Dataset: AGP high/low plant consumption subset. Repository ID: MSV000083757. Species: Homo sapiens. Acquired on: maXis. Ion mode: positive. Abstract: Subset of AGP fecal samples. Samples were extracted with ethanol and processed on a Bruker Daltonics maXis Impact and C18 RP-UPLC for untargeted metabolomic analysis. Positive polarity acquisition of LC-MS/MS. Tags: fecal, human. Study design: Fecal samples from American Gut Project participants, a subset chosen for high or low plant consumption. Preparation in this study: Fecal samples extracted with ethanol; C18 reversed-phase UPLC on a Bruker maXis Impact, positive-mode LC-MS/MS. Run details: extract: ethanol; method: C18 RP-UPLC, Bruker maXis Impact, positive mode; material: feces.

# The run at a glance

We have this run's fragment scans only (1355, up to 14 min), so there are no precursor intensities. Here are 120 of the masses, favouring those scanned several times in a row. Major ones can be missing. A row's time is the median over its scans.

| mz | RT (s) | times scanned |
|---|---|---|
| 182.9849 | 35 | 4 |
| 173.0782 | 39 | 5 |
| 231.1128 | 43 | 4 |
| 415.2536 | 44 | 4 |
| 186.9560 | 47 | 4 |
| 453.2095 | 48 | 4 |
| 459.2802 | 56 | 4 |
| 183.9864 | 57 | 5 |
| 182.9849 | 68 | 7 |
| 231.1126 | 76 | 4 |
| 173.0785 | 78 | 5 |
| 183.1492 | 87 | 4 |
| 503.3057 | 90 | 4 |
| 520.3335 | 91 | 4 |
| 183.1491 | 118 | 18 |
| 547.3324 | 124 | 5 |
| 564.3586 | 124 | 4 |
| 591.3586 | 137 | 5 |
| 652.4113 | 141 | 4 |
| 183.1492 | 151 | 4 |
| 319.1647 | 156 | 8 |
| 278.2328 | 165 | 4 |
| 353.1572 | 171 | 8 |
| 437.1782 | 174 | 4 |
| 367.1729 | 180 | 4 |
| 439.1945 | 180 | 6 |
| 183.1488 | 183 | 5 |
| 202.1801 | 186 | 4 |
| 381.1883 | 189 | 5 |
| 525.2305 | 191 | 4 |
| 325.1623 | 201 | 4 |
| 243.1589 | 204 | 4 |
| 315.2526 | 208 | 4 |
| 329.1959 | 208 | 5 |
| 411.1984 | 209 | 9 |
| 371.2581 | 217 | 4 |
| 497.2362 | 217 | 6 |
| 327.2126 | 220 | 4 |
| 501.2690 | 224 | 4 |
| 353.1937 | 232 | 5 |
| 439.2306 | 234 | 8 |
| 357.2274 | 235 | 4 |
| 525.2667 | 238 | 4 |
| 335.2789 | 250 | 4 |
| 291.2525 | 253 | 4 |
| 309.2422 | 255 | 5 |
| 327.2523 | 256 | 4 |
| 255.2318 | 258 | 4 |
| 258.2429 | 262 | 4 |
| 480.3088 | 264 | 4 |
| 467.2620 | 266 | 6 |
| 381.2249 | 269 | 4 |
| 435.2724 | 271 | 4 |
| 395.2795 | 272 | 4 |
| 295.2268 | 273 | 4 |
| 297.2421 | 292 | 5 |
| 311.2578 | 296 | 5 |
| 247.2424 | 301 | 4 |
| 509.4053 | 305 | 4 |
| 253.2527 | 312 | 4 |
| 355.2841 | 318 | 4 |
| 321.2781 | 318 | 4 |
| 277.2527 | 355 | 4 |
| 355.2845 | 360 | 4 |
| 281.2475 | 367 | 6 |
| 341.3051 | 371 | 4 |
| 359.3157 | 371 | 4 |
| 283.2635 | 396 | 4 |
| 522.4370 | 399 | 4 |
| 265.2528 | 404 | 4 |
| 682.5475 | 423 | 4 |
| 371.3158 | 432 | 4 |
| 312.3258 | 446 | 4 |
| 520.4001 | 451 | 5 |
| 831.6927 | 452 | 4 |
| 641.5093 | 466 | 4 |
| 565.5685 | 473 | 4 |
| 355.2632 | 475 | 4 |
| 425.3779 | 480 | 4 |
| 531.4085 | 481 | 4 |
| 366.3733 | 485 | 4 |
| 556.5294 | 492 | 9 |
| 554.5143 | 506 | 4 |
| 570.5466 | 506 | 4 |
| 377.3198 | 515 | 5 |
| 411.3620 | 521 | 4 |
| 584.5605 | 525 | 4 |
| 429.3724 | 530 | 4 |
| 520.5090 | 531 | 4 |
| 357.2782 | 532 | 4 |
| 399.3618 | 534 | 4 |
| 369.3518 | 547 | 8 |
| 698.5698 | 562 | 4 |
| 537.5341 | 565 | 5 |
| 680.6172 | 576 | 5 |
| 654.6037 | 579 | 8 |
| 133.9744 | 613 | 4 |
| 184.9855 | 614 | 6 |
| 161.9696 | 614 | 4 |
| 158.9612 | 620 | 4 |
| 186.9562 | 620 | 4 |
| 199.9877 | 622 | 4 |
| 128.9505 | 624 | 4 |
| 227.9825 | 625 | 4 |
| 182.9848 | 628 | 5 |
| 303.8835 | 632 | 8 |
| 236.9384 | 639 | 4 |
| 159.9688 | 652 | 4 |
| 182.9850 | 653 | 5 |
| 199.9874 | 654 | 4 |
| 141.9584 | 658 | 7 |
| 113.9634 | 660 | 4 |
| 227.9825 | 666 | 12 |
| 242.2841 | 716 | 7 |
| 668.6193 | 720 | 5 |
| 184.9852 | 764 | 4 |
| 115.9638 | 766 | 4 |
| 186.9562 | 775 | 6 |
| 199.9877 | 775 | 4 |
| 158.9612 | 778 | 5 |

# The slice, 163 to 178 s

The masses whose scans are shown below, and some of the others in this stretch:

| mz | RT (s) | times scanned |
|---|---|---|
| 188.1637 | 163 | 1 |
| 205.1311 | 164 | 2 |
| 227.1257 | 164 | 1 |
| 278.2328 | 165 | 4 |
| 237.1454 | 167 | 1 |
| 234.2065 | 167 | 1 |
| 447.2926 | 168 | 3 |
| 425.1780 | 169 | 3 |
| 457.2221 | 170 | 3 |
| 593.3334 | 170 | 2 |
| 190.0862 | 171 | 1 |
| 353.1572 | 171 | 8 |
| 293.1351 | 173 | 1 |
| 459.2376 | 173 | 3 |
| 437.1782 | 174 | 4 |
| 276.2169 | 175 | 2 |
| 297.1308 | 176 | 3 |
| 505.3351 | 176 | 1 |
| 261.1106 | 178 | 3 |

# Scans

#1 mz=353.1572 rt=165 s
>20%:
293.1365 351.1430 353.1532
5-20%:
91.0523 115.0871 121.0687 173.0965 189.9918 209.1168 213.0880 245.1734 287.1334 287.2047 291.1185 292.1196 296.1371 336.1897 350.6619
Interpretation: Precursor loses C2H4O2 to 293.1365.

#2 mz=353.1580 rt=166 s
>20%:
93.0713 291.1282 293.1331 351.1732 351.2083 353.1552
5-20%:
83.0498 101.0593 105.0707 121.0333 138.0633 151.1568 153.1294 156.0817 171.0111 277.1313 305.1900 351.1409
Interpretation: Tentative composition C16H26NaO7+. A better scan would help confirm this.

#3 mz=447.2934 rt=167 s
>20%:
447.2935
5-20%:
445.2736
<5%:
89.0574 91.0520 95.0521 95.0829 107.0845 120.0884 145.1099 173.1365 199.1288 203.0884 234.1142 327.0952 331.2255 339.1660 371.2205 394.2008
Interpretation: Not annotated.

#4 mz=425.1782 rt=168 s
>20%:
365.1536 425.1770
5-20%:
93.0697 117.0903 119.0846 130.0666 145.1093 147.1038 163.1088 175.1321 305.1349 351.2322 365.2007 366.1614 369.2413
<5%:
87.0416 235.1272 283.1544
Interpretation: Tentative composition C19H30NaO9+.

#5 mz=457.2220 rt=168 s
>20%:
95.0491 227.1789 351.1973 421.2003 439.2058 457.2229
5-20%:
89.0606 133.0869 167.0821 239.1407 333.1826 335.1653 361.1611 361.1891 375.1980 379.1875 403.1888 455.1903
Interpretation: Precursor loses 2 H2O to 421.2003, 3 H2O to 403.1888. By mass alone: 95.0491 C6H7O+.

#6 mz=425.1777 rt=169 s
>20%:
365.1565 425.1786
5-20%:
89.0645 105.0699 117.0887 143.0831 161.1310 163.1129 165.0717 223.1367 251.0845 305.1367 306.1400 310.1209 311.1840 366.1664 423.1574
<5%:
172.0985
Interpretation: Precursor loses C2H4O2 to 365.1565. By mass alone: 105.0699 C8H9+.

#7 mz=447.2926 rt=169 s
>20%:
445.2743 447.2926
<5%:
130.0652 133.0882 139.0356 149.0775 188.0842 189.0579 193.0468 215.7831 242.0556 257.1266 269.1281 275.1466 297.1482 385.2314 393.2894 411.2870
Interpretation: By mass alone: 130.0652 C9H8N+.

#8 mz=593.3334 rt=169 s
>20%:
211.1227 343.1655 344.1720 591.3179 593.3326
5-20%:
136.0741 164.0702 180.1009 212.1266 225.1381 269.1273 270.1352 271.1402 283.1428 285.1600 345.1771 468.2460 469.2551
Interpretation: Ion C33H45N4O6+, likely [M+H]+ of C33H44N4O6; structure open. (p = 0.83). Likely class: Tetrapyrroles and derivatives.
Peaks:
- 593.3326 C33H45N4O6+ precursor
- 344.1720 C19H24N2O4+•
- 343.1655 C19H23N2O4+
- 285.1600 C17H21N2O2+
- 283.1428 C17H19N2O2+
- 271.1402 C11H19N4O4+
- 269.1273 C16H17N2O2+
- 225.1381 C15H17N2+
- 211.1227 C14H15N2+
- 180.1009 C10H14NO2+
- 164.0702 C9H10NO2+
Structure candidates for C33H44N4O6 [M+H]+, most likely first:
- CCC1=C(C)C(=O)NC1CC1=NC(=Cc2[nH]c(CC3NC(=O)C(CC)C3C)c(C)c2CCC(=O)O)C(CCC(=O)O)=C1C (in silico), p=12%
- CCC=C(C)C(Cc1[nH]c(C=C2N=C(CC3NC(=O)C(C)=C3CC)C(C)=C2CCC(=O)O)c(CCC(=O)O)c1C)NC=O, p=4%
- something else, p=84%

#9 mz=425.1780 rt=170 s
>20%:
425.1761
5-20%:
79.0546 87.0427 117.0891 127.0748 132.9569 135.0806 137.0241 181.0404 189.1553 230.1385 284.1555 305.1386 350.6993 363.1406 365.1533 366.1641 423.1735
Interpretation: By mass alone: 135.0806 C9H11O+, 79.0546 C6H7+.

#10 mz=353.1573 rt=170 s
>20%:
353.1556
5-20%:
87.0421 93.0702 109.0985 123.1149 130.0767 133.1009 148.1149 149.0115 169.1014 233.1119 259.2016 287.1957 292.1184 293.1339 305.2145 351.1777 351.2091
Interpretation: Tentative composition C16H26NaO7+.

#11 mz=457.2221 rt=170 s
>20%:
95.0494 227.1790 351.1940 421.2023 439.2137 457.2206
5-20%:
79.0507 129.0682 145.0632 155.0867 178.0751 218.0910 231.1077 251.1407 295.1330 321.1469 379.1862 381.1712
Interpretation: By mass alone: 95.0494 C6H7O+.

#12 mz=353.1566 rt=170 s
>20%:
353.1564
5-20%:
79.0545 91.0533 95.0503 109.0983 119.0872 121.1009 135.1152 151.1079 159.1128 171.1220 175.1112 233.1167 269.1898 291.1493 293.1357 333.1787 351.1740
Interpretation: Tentative composition C16H26NaO7+.

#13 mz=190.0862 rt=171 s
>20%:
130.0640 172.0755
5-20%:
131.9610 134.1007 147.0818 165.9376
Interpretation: [M+H]+ of C11H11NO2; best candidate, uncertain: Indole-3-propionic acid, O=C(O)CCc1c[nH]c2ccccc12. (p = 0.54). Likely class: Indoles and derivatives.
Peaks:
- 172.0755 C11H10NO+ loss of H2O
- 130.0640 C9H8N+ loss of C2H4O2
Structure candidates for C11H11NO2 [M+H]+, most likely first:
- Indole-3-propionic acid, O=C(O)CCc1c[nH]c2ccccc12, p=54%
- something else, p=46%

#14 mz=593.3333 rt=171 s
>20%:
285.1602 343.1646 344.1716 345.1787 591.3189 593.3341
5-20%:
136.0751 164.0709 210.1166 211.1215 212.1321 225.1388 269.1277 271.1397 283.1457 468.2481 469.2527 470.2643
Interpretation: Ion C33H45N4O6+, likely [M+H]+ of C33H44N4O6; structure open. (p = 0.83).
Peaks:
- 593.3341 C33H45N4O6+ precursor
- 470.2643 C26H36N3O5+ loss of C7H9NO
- 468.2481 C26H34N3O5+ loss of C7H11NO
- 345.1787 C19H25N2O4+
- 344.1716 C19H24N2O4+•
- 343.1646 C19H23N2O4+
- 285.1602 C17H21N2O2+
- 271.1397 C11H19N4O4+
- 269.1277 C16H17N2O2+
- 225.1388 C15H17N2+
- 164.0709 C9H10NO2+
- 136.0751 C8H10NO+
Structure candidates for C33H44N4O6 [M+H]+, most likely first:
- CCC1=C(C)C(=O)NC1CC1=NC(=Cc2[nH]c(CC3NC(=O)C(CC)C3C)c(C)c2CCC(=O)O)C(CCC(=O)O)=C1C (in silico), p=12%
- CCC=C(C)C(Cc1[nH]c(C=C2N=C(CC3NC(=O)C(C)=C3CC)C(C)=C2CCC(=O)O)c(CCC(=O)O)c1C)NC=O, p=4%
- something else, p=84%

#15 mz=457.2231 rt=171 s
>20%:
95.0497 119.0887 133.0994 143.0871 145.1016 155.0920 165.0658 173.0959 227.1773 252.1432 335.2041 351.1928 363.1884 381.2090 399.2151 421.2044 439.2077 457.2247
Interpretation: By mass alone: 155.0920 C6H11N4O+.

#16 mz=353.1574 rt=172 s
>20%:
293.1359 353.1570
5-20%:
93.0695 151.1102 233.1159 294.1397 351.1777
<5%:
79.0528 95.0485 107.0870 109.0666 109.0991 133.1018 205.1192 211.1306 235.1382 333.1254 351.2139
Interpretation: Composition C16H26NaO7+; not identified further. (p = 0.94).
Peaks:
- 353.1570 C16H26NaO7+ precursor
- 293.1359 C14H22NaO5+ loss of C2H4O2
- 233.1159 C14H17O3+
- 211.1306 C10H20NaO3+ loss of C6H6O4
- 205.1192 C11H18NaO2+ loss of C5H8O5
- 133.1018 C10H13+
- 95.0485 C6H7O+
- 93.0695 C7H9+

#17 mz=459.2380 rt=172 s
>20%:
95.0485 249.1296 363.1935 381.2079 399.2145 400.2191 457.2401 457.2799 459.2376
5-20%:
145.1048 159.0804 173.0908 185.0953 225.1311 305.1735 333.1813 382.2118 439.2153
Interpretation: Ion C26H35O7+, likely [M+H]+ of C26H34O7; structure open.

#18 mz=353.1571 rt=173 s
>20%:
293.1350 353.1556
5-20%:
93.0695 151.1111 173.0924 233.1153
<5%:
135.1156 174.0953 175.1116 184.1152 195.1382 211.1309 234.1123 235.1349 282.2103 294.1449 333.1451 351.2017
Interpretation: Ion C16H26NaO7+, likely [M+Na]+ of C16H26O7; structure open. (p = 0.77).
Peaks:
- 353.1556 C16H26NaO7+ precursor
- 293.1350 C14H22NaO5+ loss of C2H4O2
- 233.1153 C12H18NaO3+ loss of C4H8O4
- 211.1309 C10H20NaO3+ loss of C6H6O4
- 195.1382 C12H19O2+ loss of C4H7NaO5
- 175.1116 C12H15O+
- 173.0924 C10H14NaO+ loss of C6H12O6
- 151.1111 C10H15O+
- 135.1156 C10H15+
- 93.0695 C7H9+

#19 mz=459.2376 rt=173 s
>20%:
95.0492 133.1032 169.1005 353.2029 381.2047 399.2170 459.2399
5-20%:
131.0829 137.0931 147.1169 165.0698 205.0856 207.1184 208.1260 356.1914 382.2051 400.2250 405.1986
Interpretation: Precursor loses C2H4O2 to 399.2170. By mass alone: 169.1005 C13H13+, 147.1169 C11H15+, 95.0492 C6H7O+.

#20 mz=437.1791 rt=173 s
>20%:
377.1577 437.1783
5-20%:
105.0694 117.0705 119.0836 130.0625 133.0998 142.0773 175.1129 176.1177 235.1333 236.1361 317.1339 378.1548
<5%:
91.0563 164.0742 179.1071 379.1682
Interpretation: Ion C20H30NaO9+, likely [M+Na]+ of C20H30O9; structure open. (p = 0.95). Likely class: Carboxylic acids and derivatives.
Peaks:
- 437.1783 C20H30NaO9+ precursor
- 317.1339 C16H22NaO5+ loss of C4H8O4
- 235.1333 C14H19O3+
- 179.1071 C11H15O2+
- 117.0705 C9H9+
- 105.0694 C8H9+
Structure candidates for C20H30O9 [M+Na]+, most likely first:
- C=C(CCOC(C)=O)CC1CC(OC(C)=O)C(OC(C)=O)C(CCOC(C)=O)O1, p=11%
- CC(=O)OC(C)CC(CC(CC1CC2CC(CC(=O)O2)O1)OC(C)=O)OC(C)=O (in silico), p=9%
- CC(=O)OC(C)CC(CC(CC1CC(OC(C)=O)C=CO1)OC(C)=O)OC(C)=O (in silico), p=5%
- C=CC(CC(COC(C)=O)OC(C)=O)OC(C=C)CC(COC(C)=O)OC(C)=O, p=4%
- something else, p=71%

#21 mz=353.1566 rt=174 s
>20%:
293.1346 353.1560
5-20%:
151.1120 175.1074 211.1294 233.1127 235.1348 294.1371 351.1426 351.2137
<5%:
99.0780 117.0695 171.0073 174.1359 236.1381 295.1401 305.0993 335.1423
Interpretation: Tentative composition C16H26NaO7+.

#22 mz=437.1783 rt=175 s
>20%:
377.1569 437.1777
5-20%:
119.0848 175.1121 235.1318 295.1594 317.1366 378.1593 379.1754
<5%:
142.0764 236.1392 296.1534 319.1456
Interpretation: Ion C20H30NaO9+, likely [M+Na]+ of C20H30O9; structure open. (p = 0.96). Likely class: Carboxylic acids and derivatives.
Peaks:
- 437.1777 C20H30NaO9+ precursor
- 379.1754 C20H27O7+
- 377.1569 C18H26NaO7+ loss of C2H4O2
- 235.1318 C14H19O3+
- 175.1121 C12H15O+
- 119.0848 C9H11+
Structure candidates for C20H30O9 [M+Na]+, most likely first:
- C=C(CCOC(C)=O)CC1CC(OC(C)=O)C(OC(C)=O)C(CCOC(C)=O)O1, p=11%
- CC(=O)OC(C)CC(CC(CC1CC2CC(CC(=O)O2)O1)OC(C)=O)OC(C)=O (in silico), p=9%
- CC(=O)OC(C)CC(CC(CC1CC(OC(C)=O)C=CO1)OC(C)=O)OC(C)=O (in silico), p=5%
- C=CC(CC(COC(C)=O)OC(C)=O)OC(C=C)CC(COC(C)=O)OC(C)=O, p=4%
- something else, p=71%

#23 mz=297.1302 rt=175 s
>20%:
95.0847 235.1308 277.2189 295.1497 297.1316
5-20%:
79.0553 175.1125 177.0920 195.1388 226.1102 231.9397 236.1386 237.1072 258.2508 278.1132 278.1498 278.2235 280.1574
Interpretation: Tentative composition C13H22NaO6+.

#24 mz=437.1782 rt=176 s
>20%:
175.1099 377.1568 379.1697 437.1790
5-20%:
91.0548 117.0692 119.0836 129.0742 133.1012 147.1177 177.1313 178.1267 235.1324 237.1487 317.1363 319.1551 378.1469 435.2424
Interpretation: Tentative composition C20H30NaO9+. (p = 0.86).
Peaks:
- 437.1790 C20H30NaO9+ precursor
- 377.1568 C18H26NaO7+ loss of C2H4O2
- 237.1487 C14H21O3+
- 235.1324 C14H19O3+
- 175.1099 C10H16NaO+
- 133.1012 C10H13+
- 117.0692 C9H9+
- 91.0548 C7H7+

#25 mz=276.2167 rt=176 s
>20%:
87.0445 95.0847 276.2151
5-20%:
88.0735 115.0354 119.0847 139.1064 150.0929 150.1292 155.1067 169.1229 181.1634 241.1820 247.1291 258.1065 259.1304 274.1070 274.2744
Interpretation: Tentative composition C14H30NO4+. (p = 0.78).
Peaks:
- 276.2151 C14H30NO4+ precursor
- 119.0847 C9H11+
- 95.0847 C7H11+
- 87.0445 C4H7O2+ loss of C10H23NO2

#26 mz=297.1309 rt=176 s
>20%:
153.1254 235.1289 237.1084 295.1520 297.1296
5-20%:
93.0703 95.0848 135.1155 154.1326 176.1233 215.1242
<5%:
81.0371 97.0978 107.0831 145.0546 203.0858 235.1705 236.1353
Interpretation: Ion C13H22NaO6+, likely [M+Na]+ of C13H22O6; structure open. (p = 0.93). Likely class: Carboxylic acids and derivatives.
Peaks:
- 297.1296 C13H22NaO6+ precursor
- 237.1084 C11H18NaO4+ loss of C2H4O2
- 235.1289 C12H20NaO3+ loss of CH2O3
- 215.1242 C9H20NaO4+ loss of C4H2O2
- 153.1254 C8H18NaO+ loss of C5H4O5
- 95.0848 C7H11+
- 93.0703 C7H9+
Structure candidates for C13H22O6 [M+Na]+, most likely first:
- 2,2-bis(acetyloxymethyl)pentyl acetate, CCCC(COC(C)=O)(COC(C)=O)COC(C)=O, p=19%
- (3,5-diacetyloxy-2,4-dimethylpentyl) acetate, CC(=O)OCC(C)C(OC(C)=O)C(C)COC(C)=O, p=8%
- something else, p=73%

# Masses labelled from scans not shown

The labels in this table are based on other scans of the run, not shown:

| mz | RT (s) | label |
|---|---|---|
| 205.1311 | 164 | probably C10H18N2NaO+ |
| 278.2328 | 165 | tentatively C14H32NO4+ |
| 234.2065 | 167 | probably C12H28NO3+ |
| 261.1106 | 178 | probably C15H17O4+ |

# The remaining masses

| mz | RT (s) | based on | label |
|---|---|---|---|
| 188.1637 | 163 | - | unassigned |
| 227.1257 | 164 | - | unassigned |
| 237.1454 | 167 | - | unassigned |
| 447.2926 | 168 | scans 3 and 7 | unassigned |
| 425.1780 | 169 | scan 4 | tentatively C19H30NaO9+ |
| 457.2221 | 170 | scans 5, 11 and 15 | unassigned |
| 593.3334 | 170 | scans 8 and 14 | probably C33H44N4O6 [M+H]+ |
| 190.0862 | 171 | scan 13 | tentatively Indole-3-propionic acid, C11H11NO2 [M+H]+ |
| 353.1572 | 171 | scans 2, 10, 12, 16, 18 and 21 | probably C16H26O7 [M+Na]+ |
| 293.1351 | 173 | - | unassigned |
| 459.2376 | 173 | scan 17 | probably C26H34O7 [M+H]+ |
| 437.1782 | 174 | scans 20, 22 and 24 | probably C20H30O9 [M+Na]+ |
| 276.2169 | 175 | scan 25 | tentatively C14H30NO4+ |
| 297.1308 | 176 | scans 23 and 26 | probably C13H22O6 [M+Na]+ |
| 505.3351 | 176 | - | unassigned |